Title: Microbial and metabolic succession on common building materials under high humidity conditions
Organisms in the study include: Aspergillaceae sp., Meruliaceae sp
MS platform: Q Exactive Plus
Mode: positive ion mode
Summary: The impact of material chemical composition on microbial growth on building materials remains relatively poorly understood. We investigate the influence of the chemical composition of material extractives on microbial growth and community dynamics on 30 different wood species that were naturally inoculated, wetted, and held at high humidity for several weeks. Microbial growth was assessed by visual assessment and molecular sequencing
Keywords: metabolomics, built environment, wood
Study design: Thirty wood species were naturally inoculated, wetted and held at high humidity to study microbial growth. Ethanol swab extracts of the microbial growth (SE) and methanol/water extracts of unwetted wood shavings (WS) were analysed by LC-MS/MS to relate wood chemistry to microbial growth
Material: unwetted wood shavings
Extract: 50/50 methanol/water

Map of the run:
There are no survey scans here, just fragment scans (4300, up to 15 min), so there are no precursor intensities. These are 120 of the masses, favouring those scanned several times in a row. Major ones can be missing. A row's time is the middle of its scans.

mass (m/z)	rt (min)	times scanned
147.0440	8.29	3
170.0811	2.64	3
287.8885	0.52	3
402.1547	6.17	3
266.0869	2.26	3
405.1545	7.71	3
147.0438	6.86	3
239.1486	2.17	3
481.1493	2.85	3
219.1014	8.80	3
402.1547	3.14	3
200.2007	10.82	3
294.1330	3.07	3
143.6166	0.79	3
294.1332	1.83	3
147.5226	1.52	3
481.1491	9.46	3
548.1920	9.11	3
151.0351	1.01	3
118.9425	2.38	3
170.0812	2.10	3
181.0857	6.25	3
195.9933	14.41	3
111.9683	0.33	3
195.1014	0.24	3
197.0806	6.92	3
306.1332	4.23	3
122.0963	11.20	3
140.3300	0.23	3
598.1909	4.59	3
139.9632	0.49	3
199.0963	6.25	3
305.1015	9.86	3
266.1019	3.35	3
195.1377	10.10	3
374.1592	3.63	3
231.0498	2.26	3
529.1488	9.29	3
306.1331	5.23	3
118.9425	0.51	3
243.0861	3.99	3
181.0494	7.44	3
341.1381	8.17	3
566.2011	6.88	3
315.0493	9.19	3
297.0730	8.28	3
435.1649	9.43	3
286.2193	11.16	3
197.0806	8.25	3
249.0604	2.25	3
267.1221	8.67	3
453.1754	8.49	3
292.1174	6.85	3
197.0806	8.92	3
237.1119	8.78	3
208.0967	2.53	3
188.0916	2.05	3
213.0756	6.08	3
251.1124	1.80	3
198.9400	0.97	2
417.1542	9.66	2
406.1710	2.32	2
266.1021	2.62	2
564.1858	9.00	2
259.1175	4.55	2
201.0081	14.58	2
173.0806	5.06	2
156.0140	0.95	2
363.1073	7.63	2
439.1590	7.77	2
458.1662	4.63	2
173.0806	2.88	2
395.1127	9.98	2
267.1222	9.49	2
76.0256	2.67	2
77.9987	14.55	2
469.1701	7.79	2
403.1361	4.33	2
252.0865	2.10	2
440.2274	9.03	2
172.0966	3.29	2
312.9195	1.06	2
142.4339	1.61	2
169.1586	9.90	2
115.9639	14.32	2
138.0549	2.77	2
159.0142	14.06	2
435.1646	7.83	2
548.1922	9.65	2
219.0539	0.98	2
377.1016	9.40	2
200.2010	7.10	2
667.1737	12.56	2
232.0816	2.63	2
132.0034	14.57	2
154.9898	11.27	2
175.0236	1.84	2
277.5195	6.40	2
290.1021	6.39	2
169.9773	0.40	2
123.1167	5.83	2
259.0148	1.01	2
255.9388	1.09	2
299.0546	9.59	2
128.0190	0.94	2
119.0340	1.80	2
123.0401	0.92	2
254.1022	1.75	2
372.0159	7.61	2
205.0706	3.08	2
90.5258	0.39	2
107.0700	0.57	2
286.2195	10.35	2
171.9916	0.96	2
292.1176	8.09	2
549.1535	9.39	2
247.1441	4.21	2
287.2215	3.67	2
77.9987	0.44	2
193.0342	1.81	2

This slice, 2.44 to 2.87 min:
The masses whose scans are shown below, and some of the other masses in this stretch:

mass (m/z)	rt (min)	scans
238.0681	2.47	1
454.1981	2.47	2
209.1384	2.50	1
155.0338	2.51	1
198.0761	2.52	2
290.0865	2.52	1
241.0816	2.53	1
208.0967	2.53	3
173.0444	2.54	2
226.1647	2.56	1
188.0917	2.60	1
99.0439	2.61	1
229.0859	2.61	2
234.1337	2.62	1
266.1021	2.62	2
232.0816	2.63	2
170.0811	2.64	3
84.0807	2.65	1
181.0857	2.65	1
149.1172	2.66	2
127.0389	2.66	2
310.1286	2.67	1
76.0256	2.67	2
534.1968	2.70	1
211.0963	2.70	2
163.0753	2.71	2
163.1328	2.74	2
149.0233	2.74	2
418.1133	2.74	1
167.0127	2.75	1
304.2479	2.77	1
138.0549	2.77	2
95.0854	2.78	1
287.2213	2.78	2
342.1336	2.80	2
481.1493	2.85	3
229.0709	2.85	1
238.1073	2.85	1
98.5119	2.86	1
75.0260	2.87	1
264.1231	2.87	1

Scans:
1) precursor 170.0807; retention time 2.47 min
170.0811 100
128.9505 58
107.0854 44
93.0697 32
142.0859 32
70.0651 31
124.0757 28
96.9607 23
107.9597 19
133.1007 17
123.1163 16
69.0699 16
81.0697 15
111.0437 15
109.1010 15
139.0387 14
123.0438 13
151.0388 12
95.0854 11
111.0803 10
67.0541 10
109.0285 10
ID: Composition C8H12NO3+; not identified further.
Assigned peaks:
m/z 67.0541 C5H7+
m/z 69.0699 C5H9+
m/z 70.0651 C4H8N+
m/z 81.0697 C6H9+ (loss of C2H3NO3)
m/z 93.0697 C7H9+ (loss of CH3NO3)
m/z 95.0854 C7H11+ (loss of CHNO3)
m/z 109.0285 C6H5O2+ (loss of C2H7NO)
m/z 111.0437 C6H7O2+ (loss of C2H5NO)
m/z 111.0803 C7H11O+ (loss of CHNO2)
m/z 123.0438 C7H7O2+ (loss of CH5NO)
m/z 124.0757 C7H10NO+ (loss of CH2O2)
m/z 139.0387 C7H7O3+ (loss of CH5N)
m/z 142.0859 C7H12NO2+ (loss of CO)
m/z 170.0811 precursor

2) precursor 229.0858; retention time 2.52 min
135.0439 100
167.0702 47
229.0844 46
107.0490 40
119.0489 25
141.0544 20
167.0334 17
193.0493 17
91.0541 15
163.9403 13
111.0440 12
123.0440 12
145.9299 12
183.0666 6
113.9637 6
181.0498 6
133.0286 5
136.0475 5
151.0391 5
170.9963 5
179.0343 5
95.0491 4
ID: Tentative composition C14H13O3+. The call may need more than this one scan.
Assigned peaks:
m/z 91.0541 C7H7+
m/z 95.0491 C6H7O+
m/z 107.0490 C7H7O+
m/z 111.0440 C6H7O2+
m/z 119.0489 C8H7O+
m/z 123.0440 C7H7O2+
m/z 133.0286 C8H5O2+ (loss of C6H8O)
m/z 135.0439 C8H7O2+ (loss of C6H6O)
m/z 141.0544 C7H9O3+ (loss of C7H4)
m/z 151.0391 C8H7O3+ (loss of C6H6)
m/z 229.0844 precursor

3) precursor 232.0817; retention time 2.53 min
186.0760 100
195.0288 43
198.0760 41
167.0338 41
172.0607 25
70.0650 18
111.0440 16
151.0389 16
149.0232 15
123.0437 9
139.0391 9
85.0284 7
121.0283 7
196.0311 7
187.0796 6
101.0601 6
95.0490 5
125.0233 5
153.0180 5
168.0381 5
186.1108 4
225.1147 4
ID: Likely formula C9H13NO6 ([M+H]+, ion C9H14NO6+).
Structure candidates for C9H13NO6 [M+H]+, most likely first:
O=C(O)CC(C(=O)O)N1CCCC1C(=O)O (0.20)
O=C(O)C(O)CC(=O)N1CCCC1C(=O)O (0.03)
something else (0.77)
Assigned peaks:
m/z 70.0650 C4H8N+
m/z 85.0284 C4H5O2+
m/z 95.0490 C6H7O+
m/z 101.0601 C5H9O2+
m/z 111.0440 C6H7O2+
m/z 121.0283 C7H5O2+
m/z 123.0437 C7H7O2+
m/z 125.0233 C6H5O3+
m/z 139.0391 C7H7O3+ (loss of C2H7NO3)
m/z 149.0232 C8H5O3+
m/z 151.0389 C8H7O3+
m/z 153.0180 C7H5O4+
m/z 167.0338 C8H7O4+
m/z 172.0607 C7H10NO4+ (loss of C2H4O2)
m/z 186.0760 C8H12NO4+ (loss of CH2O2)

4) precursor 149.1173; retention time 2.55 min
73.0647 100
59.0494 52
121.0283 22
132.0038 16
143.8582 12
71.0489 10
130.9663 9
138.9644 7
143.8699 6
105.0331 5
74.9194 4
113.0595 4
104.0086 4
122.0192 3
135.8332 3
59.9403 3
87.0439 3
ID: Likely formula C7H16O3 ([M+H]+, ion C7H17O3+).
Assigned peaks:
m/z 59.0494 C3H7O+ (loss of C4H10O2)
m/z 71.0489 C4H7O+
m/z 73.0647 C4H9O+ (loss of C3H8O2)

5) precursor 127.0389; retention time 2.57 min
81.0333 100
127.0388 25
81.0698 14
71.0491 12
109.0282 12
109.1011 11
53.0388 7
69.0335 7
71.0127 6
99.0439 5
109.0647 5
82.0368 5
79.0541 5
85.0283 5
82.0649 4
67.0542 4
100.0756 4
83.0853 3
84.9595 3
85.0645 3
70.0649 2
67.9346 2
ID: Composition C6H7O3+; not identified further.
Assigned peaks:
m/z 53.0388 C4H5+ (loss of C2H2O3)
m/z 69.0335 C4H5O+ (loss of C2H2O2)
m/z 71.0127 C3H3O2+ (loss of C3H4O)
m/z 71.0491 C4H7O+ (loss of C2O2)
m/z 81.0333 C5H5O+ (loss of CH2O2)
m/z 85.0283 C4H5O2+ (loss of C2H2O)
m/z 99.0439 C5H7O2+ (loss of CO)
m/z 109.0282 C6H5O2+ (loss of H2O)
m/z 127.0388 precursor

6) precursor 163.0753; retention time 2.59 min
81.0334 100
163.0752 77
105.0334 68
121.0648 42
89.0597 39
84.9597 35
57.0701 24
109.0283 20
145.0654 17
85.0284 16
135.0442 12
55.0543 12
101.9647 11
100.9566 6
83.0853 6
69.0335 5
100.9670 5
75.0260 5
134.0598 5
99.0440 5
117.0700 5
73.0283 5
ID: Composition C10H11O2+; not identified further.
Assigned peaks:
m/z 55.0543 C4H7+
m/z 69.0335 C4H5O+ (loss of C6H6O)
m/z 73.0283 C3H5O2+ (loss of C7H6)
m/z 81.0334 C5H5O+ (loss of C5H6O)
m/z 85.0284 C4H5O2+ (loss of C6H6)
m/z 99.0440 C5H7O2+ (loss of C5H4)
m/z 105.0334 C7H5O+ (loss of C3H6O)
m/z 109.0283 C6H5O2+ (loss of C4H6)
m/z 117.0700 C9H9+ (loss of CH2O2)
m/z 121.0648 C8H9O+ (loss of C2H2O)
m/z 135.0442 C8H7O2+ (loss of C2H4)
m/z 145.0654 C10H9O+ (loss of H2O)
m/z 163.0752 precursor

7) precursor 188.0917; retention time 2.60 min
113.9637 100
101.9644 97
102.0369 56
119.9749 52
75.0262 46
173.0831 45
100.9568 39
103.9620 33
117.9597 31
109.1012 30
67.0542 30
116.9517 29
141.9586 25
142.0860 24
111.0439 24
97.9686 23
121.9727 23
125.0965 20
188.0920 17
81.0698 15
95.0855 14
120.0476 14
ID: Tentative composition C8H14NO4+. This scan alone may not settle the call. Some main peaks are unassigned, so the spectrum may be mixed.

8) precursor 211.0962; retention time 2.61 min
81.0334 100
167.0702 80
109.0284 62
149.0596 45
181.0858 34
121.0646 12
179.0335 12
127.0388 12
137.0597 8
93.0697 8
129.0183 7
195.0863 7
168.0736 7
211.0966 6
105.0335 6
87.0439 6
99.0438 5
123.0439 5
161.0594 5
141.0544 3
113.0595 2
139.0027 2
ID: Composition C11H15O4+; not identified further.
Assigned peaks:
m/z 81.0334 C5H5O+
m/z 87.0439 C4H7O2+
m/z 93.0697 C7H9+
m/z 99.0438 C5H7O2+
m/z 105.0335 C7H5O+
m/z 109.0284 C6H5O2+
m/z 121.0646 C8H9O+ (loss of C3H6O3)
m/z 123.0439 C7H7O2+ (loss of C4H8O2)
m/z 127.0388 C6H7O3+ (loss of C5H8O)
m/z 129.0183 C5H5O4+ (loss of C6H10)
m/z 137.0597 C8H9O2+ (loss of C3H6O2)
m/z 149.0596 C9H9O2+ (loss of C2H6O2)
m/z 161.0594 C10H9O2+
m/z 167.0702 C9H11O3+ (loss of C2H4O)
m/z 181.0858 C10H13O3+ (loss of CH2O)
m/z 211.0966 precursor

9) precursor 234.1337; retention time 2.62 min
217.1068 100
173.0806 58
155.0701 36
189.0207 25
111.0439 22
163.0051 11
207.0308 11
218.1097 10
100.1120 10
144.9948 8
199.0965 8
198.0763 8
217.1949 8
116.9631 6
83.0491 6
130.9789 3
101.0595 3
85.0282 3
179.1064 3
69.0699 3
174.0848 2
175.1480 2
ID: Composition C10H20NO5+; not identified further.
Assigned peaks:
m/z 83.0491 C5H7O+
m/z 111.0439 C6H7O2+
m/z 155.0701 C8H11O3+
m/z 173.0806 C8H13O4+ (loss of C2H7NO)
m/z 199.0965 C10H15O4+ (loss of H2O + NH3)
m/z 217.1068 C10H17O5+ (loss of NH3)

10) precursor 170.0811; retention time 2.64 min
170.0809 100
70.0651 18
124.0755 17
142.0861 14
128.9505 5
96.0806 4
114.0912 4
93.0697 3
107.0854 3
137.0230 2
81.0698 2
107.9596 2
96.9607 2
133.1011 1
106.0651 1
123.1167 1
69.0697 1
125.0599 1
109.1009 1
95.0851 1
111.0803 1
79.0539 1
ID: Composition C8H12NO3+; not identified further.
Assigned peaks:
m/z 69.0697 C5H9+
m/z 70.0651 C4H8N+
m/z 79.0539 C6H7+ (loss of C2H5NO3)
m/z 81.0698 C6H9+ (loss of C2H3NO3)
m/z 93.0697 C7H9+ (loss of CH3NO3)
m/z 95.0851 C7H11+ (loss of CHNO3)
m/z 96.0806 C6H10N+ (loss of C2H2O3)
m/z 106.0651 C7H8N+ (loss of CH2O2 + H2O)
m/z 111.0803 C7H11O+ (loss of CHNO2)
m/z 114.0912 C6H12NO+ (loss of C2O2)
m/z 124.0755 C7H10NO+ (loss of CH2O2)
m/z 125.0599 C7H9O2+ (loss of CH3NO)
m/z 142.0861 C7H12NO2+ (loss of CO)
m/z 170.0809 precursor

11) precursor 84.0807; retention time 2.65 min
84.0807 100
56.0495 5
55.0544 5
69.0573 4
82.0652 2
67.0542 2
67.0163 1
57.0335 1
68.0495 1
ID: Composition C5H10N+; not identified further.
Assigned peaks:
m/z 55.0544 C4H7+ (loss of CH3N)
m/z 56.0495 C3H6N+ (loss of C2H4)
m/z 67.0542 C5H7+ (loss of NH3)
m/z 68.0495 C4H6N+ (loss of CH4)
m/z 84.0807 precursor

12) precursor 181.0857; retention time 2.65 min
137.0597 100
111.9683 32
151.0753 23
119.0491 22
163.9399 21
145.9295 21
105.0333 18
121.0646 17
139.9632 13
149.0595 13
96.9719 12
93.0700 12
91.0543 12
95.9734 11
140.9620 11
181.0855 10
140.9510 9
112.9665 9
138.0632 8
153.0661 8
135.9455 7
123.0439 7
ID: Composition C10H13O3+; not identified further.
Assigned peaks:
m/z 91.0543 C7H7+ (loss of C3H6O3)
m/z 93.0700 C7H9+ (loss of C3H4O3)
m/z 105.0333 C7H5O+ (loss of C3H8O2)
m/z 119.0491 C8H7O+ (loss of C2H6O2)
m/z 121.0646 C8H9O+ (loss of C2H4O2)
m/z 123.0439 C7H7O2+ (loss of C3H6O)
m/z 137.0597 C8H9O2+ (loss of C2H4O)
m/z 149.0595 C9H9O2+ (loss of CH4O)
m/z 151.0753 C9H11O2+ (loss of CH2O)
m/z 181.0855 precursor

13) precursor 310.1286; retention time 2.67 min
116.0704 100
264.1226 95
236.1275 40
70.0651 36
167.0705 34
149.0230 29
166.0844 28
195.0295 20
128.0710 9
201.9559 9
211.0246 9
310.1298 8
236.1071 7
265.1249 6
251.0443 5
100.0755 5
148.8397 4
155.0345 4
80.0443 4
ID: Likely COc1cc(CC(=O)N2CCCC2C(=O)O)cc(OC)c1O (C15H19NO6, [M+H]+).
Structure candidates for C15H19NO6 [M+H]+, most likely first:
COc1cc(CC(=O)N2CCCC2C(=O)O)cc(OC)c1O (0.74)
something else (0.26)
Assigned peaks:
m/z 70.0651 C4H8N+ pyrrolinium (proline/pyrrolidine immonium)
m/z 100.0755 C5H10NO+
m/z 116.0704 C5H10NO2+
m/z 128.0710 C6H10NO2+
m/z 149.0230 C8H5O3+
m/z 167.0705 C9H11O3+
m/z 195.0295 C9H7O5+
m/z 236.1275 C13H18NO3+ (loss of C2H2O3)
m/z 264.1226 C14H18NO4+ (loss of CH2O2)
m/z 310.1298 precursor

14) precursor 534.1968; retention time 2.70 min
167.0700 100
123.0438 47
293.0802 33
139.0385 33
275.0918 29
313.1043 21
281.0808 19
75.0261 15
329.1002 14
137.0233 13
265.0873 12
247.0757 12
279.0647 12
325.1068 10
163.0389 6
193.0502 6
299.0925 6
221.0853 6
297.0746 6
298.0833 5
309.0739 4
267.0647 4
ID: Tentative composition C26H32NO11+.
Assigned peaks:
m/z 123.0438 C7H7O2+
m/z 137.0233 C7H5O3+
m/z 139.0385 C7H7O3+
m/z 163.0389 C9H7O3+
m/z 167.0700 C9H11O3+
m/z 193.0502 C10H9O4+
m/z 247.0757 C17H11O2+
m/z 265.0873 C20H11N+•
m/z 267.0647 C16H11O4+
m/z 275.0918 C15H15O5+
m/z 279.0647 C17H11O4+
m/z 281.0808 C17H13O4+
m/z 293.0802 C18H13O4+
m/z 297.0746 C17H13O5+
m/z 325.1068 C19H17O5+

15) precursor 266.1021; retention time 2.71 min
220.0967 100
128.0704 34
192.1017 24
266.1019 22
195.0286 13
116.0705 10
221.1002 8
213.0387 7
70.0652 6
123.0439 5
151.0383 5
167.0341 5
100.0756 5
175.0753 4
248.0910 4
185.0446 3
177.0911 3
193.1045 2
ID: Likely formula C13H15NO5 ([M+H]+, ion C13H16NO5+).
Structure candidates for C13H15NO5 [M+H]+, most likely first:
O=C(CN1CCCC1C(=O)O)c1ccc(O)cc1O (in silico) (0.20)
something else (0.80)
Assigned peaks:
m/z 70.0652 C4H8N+
m/z 100.0756 C5H10NO+
m/z 116.0705 C5H10NO2+
m/z 123.0439 C7H7O2+
m/z 128.0704 C6H10NO2+
m/z 151.0383 C8H7O3+
m/z 167.0341 C8H7O4+ (loss of C5H9NO)
m/z 175.0753 C11H11O2+ (loss of C2H5NO3)
m/z 192.1017 C11H14NO2+ (loss of C2H2O3)
m/z 195.0286 C9H7O5+ (loss of C4H9N)
m/z 220.0967 C12H14NO3+ (loss of CH2O2)
m/z 266.1019 precursor

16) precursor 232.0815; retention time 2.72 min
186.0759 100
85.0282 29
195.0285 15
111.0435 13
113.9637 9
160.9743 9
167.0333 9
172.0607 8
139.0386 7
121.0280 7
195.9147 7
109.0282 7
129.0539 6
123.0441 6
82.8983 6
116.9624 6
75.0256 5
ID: Composition C9H14NO6+; not identified further.
Assigned peaks:
m/z 85.0282 C4H5O2+
m/z 109.0282 C6H5O2+
m/z 111.0435 C6H7O2+
m/z 121.0280 C7H5O2+
m/z 123.0441 C7H7O2+
m/z 129.0539 C6H9O3+
m/z 139.0386 C7H7O3+ (loss of C2H7NO3)
m/z 167.0333 C8H7O4+
m/z 172.0607 C7H10NO4+ (loss of C2H4O2)
m/z 186.0759 C8H12NO4+ (loss of CH2O2)

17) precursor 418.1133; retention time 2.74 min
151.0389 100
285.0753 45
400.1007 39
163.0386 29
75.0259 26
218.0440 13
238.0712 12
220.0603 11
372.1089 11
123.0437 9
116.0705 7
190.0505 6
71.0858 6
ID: Tentative composition C20H20NO9+.
Assigned peaks:
m/z 71.0858 C5H11+
m/z 116.0705 C5H10NO2+
m/z 123.0437 C7H7O2+
m/z 151.0389 C8H7O3+
m/z 163.0386 C9H7O3+
m/z 190.0505 C10H8NO3+
m/z 218.0440 C11H8NO4+
m/z 220.0603 C11H10NO4+
m/z 238.0712 C11H12NO5+
m/z 285.0753 C16H13O5+
m/z 400.1007 C20H18NO8+ (loss of H2O)

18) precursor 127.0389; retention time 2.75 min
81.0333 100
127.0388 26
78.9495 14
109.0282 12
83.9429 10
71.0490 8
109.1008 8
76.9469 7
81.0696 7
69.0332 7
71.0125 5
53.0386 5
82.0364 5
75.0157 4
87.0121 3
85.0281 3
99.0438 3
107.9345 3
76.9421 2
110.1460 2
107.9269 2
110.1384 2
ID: Composition C6H7O3+; not identified further.
Assigned peaks:
m/z 53.0386 C4H5+ (loss of C2H2O3)
m/z 69.0332 C4H5O+ (loss of C2H2O2)
m/z 71.0125 C3H3O2+ (loss of C3H4O)
m/z 71.0490 C4H7O+ (loss of C2O2)
m/z 81.0333 C5H5O+ (loss of CH2O2)
m/z 109.0282 C6H5O2+ (loss of H2O)
m/z 127.0388 precursor

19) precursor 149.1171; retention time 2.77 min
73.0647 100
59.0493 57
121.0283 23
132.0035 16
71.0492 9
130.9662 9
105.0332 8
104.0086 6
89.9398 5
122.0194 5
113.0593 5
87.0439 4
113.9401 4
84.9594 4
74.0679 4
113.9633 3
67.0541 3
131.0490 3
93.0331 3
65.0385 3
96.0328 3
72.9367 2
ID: Likely formula C7H16O3 ([M+H]+, ion C7H17O3+).
Assigned peaks:
m/z 59.0493 C3H7O+ (loss of C4H10O2)
m/z 71.0492 C4H7O+
m/z 73.0647 C4H9O+ (loss of C3H8O2)
m/z 87.0439 C4H7O2+

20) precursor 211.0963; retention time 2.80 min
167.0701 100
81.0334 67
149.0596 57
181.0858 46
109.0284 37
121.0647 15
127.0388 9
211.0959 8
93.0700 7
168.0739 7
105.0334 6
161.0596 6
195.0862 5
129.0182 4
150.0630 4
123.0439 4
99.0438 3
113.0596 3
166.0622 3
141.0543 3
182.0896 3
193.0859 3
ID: Composition C11H15O4+; not identified further.
Assigned peaks:
m/z 81.0334 C5H5O+
m/z 93.0700 C7H9+
m/z 105.0334 C7H5O+
m/z 109.0284 C6H5O2+
m/z 121.0647 C8H9O+ (loss of C3H6O3)
m/z 127.0388 C6H7O3+ (loss of C5H8O)
m/z 129.0182 C5H5O4+ (loss of C6H10)
m/z 149.0596 C9H9O2+ (loss of C2H6O2)
m/z 161.0596 C10H9O2+
m/z 167.0701 C9H11O3+ (loss of C2H4O)
m/z 181.0858 C10H13O3+ (loss of CH2O)
m/z 211.0959 precursor

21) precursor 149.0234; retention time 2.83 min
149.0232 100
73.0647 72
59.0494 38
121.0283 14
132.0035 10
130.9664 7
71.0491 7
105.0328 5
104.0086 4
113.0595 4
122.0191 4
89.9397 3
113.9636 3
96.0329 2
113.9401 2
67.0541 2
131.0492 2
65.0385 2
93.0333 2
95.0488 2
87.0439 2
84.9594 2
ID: Tentative composition C8H5O3+. The call may need more than this one scan.

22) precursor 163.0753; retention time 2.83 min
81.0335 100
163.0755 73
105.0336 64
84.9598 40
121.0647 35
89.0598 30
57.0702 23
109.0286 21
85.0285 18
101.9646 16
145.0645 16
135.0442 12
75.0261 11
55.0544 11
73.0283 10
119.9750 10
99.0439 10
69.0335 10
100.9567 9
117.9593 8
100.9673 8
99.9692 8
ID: Composition C10H11O2+; not identified further.
Assigned peaks:
m/z 55.0544 C4H7+
m/z 69.0335 C4H5O+ (loss of C6H6O)
m/z 73.0283 C3H5O2+ (loss of C7H6)
m/z 81.0335 C5H5O+ (loss of C5H6O)
m/z 85.0285 C4H5O2+ (loss of C6H6)
m/z 99.0439 C5H7O2+ (loss of C5H4)
m/z 105.0336 C7H5O+ (loss of C3H6O)
m/z 109.0286 C6H5O2+ (loss of C4H6)
m/z 121.0647 C8H9O+ (loss of C2H2O)
m/z 135.0442 C8H7O2+ (loss of C2H4)
m/z 145.0645 C10H9O+ (loss of H2O)
m/z 163.0755 precursor

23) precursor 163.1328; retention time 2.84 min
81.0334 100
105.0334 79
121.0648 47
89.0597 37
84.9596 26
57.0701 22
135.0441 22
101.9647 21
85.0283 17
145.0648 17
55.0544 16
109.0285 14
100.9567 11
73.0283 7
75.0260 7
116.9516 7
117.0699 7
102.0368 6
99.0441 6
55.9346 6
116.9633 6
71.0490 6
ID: Likely formula C8H18O3 ([M+H]+, ion C8H19O3+).

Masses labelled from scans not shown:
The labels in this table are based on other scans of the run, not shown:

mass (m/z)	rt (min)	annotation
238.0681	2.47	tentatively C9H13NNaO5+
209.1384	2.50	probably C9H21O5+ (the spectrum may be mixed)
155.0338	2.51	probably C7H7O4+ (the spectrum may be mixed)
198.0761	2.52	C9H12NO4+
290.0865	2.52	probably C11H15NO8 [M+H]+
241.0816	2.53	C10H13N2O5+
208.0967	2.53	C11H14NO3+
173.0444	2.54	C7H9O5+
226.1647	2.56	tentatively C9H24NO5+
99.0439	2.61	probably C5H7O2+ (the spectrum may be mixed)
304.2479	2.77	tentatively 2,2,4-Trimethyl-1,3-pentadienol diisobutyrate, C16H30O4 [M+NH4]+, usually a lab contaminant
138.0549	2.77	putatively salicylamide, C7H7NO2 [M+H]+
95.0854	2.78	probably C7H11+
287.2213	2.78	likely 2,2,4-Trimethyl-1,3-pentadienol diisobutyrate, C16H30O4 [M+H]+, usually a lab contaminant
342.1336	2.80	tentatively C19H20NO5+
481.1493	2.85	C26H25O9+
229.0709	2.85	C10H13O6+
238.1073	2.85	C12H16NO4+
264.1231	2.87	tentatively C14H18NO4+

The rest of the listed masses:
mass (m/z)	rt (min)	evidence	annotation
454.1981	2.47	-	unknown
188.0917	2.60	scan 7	tentatively C8H14NO4+ (the spectrum may be mixed)
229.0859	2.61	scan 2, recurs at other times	tentatively C14H13O3+ (perhaps background, or a peak's tail)
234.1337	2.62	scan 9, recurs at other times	C10H20NO5+ (perhaps background, or a peak's tail)
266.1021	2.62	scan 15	probably C13H15NO5 [M+H]+
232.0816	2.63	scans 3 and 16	probably C9H13NO6 [M+H]+
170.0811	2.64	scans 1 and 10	C8H12NO3+
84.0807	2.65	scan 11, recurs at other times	C5H10N+ (perhaps background, or a peak's tail)
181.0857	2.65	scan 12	C10H13O3+
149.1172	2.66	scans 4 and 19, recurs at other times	probably C7H16O3 [M+H]+ (perhaps background, or a peak's tail)
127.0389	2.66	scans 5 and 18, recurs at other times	C6H7O3+ (perhaps background, or a peak's tail)
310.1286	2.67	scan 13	likely COc1cc(CC(=O)N2CCCC2C(=O)O)cc(OC)c1O, C15H19NO6 [M+H]+
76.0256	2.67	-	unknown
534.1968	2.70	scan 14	tentatively C26H32NO11+
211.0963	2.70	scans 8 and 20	C11H15O4+
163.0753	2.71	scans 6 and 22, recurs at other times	C10H11O2+ (perhaps background, or a peak's tail)
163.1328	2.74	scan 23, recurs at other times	probably C8H18O3 [M+H]+ (perhaps background, or a peak's tail)
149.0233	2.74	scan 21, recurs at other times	tentatively C8H5O3+ (perhaps background, or a peak's tail)
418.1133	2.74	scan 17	tentatively C20H20NO9+
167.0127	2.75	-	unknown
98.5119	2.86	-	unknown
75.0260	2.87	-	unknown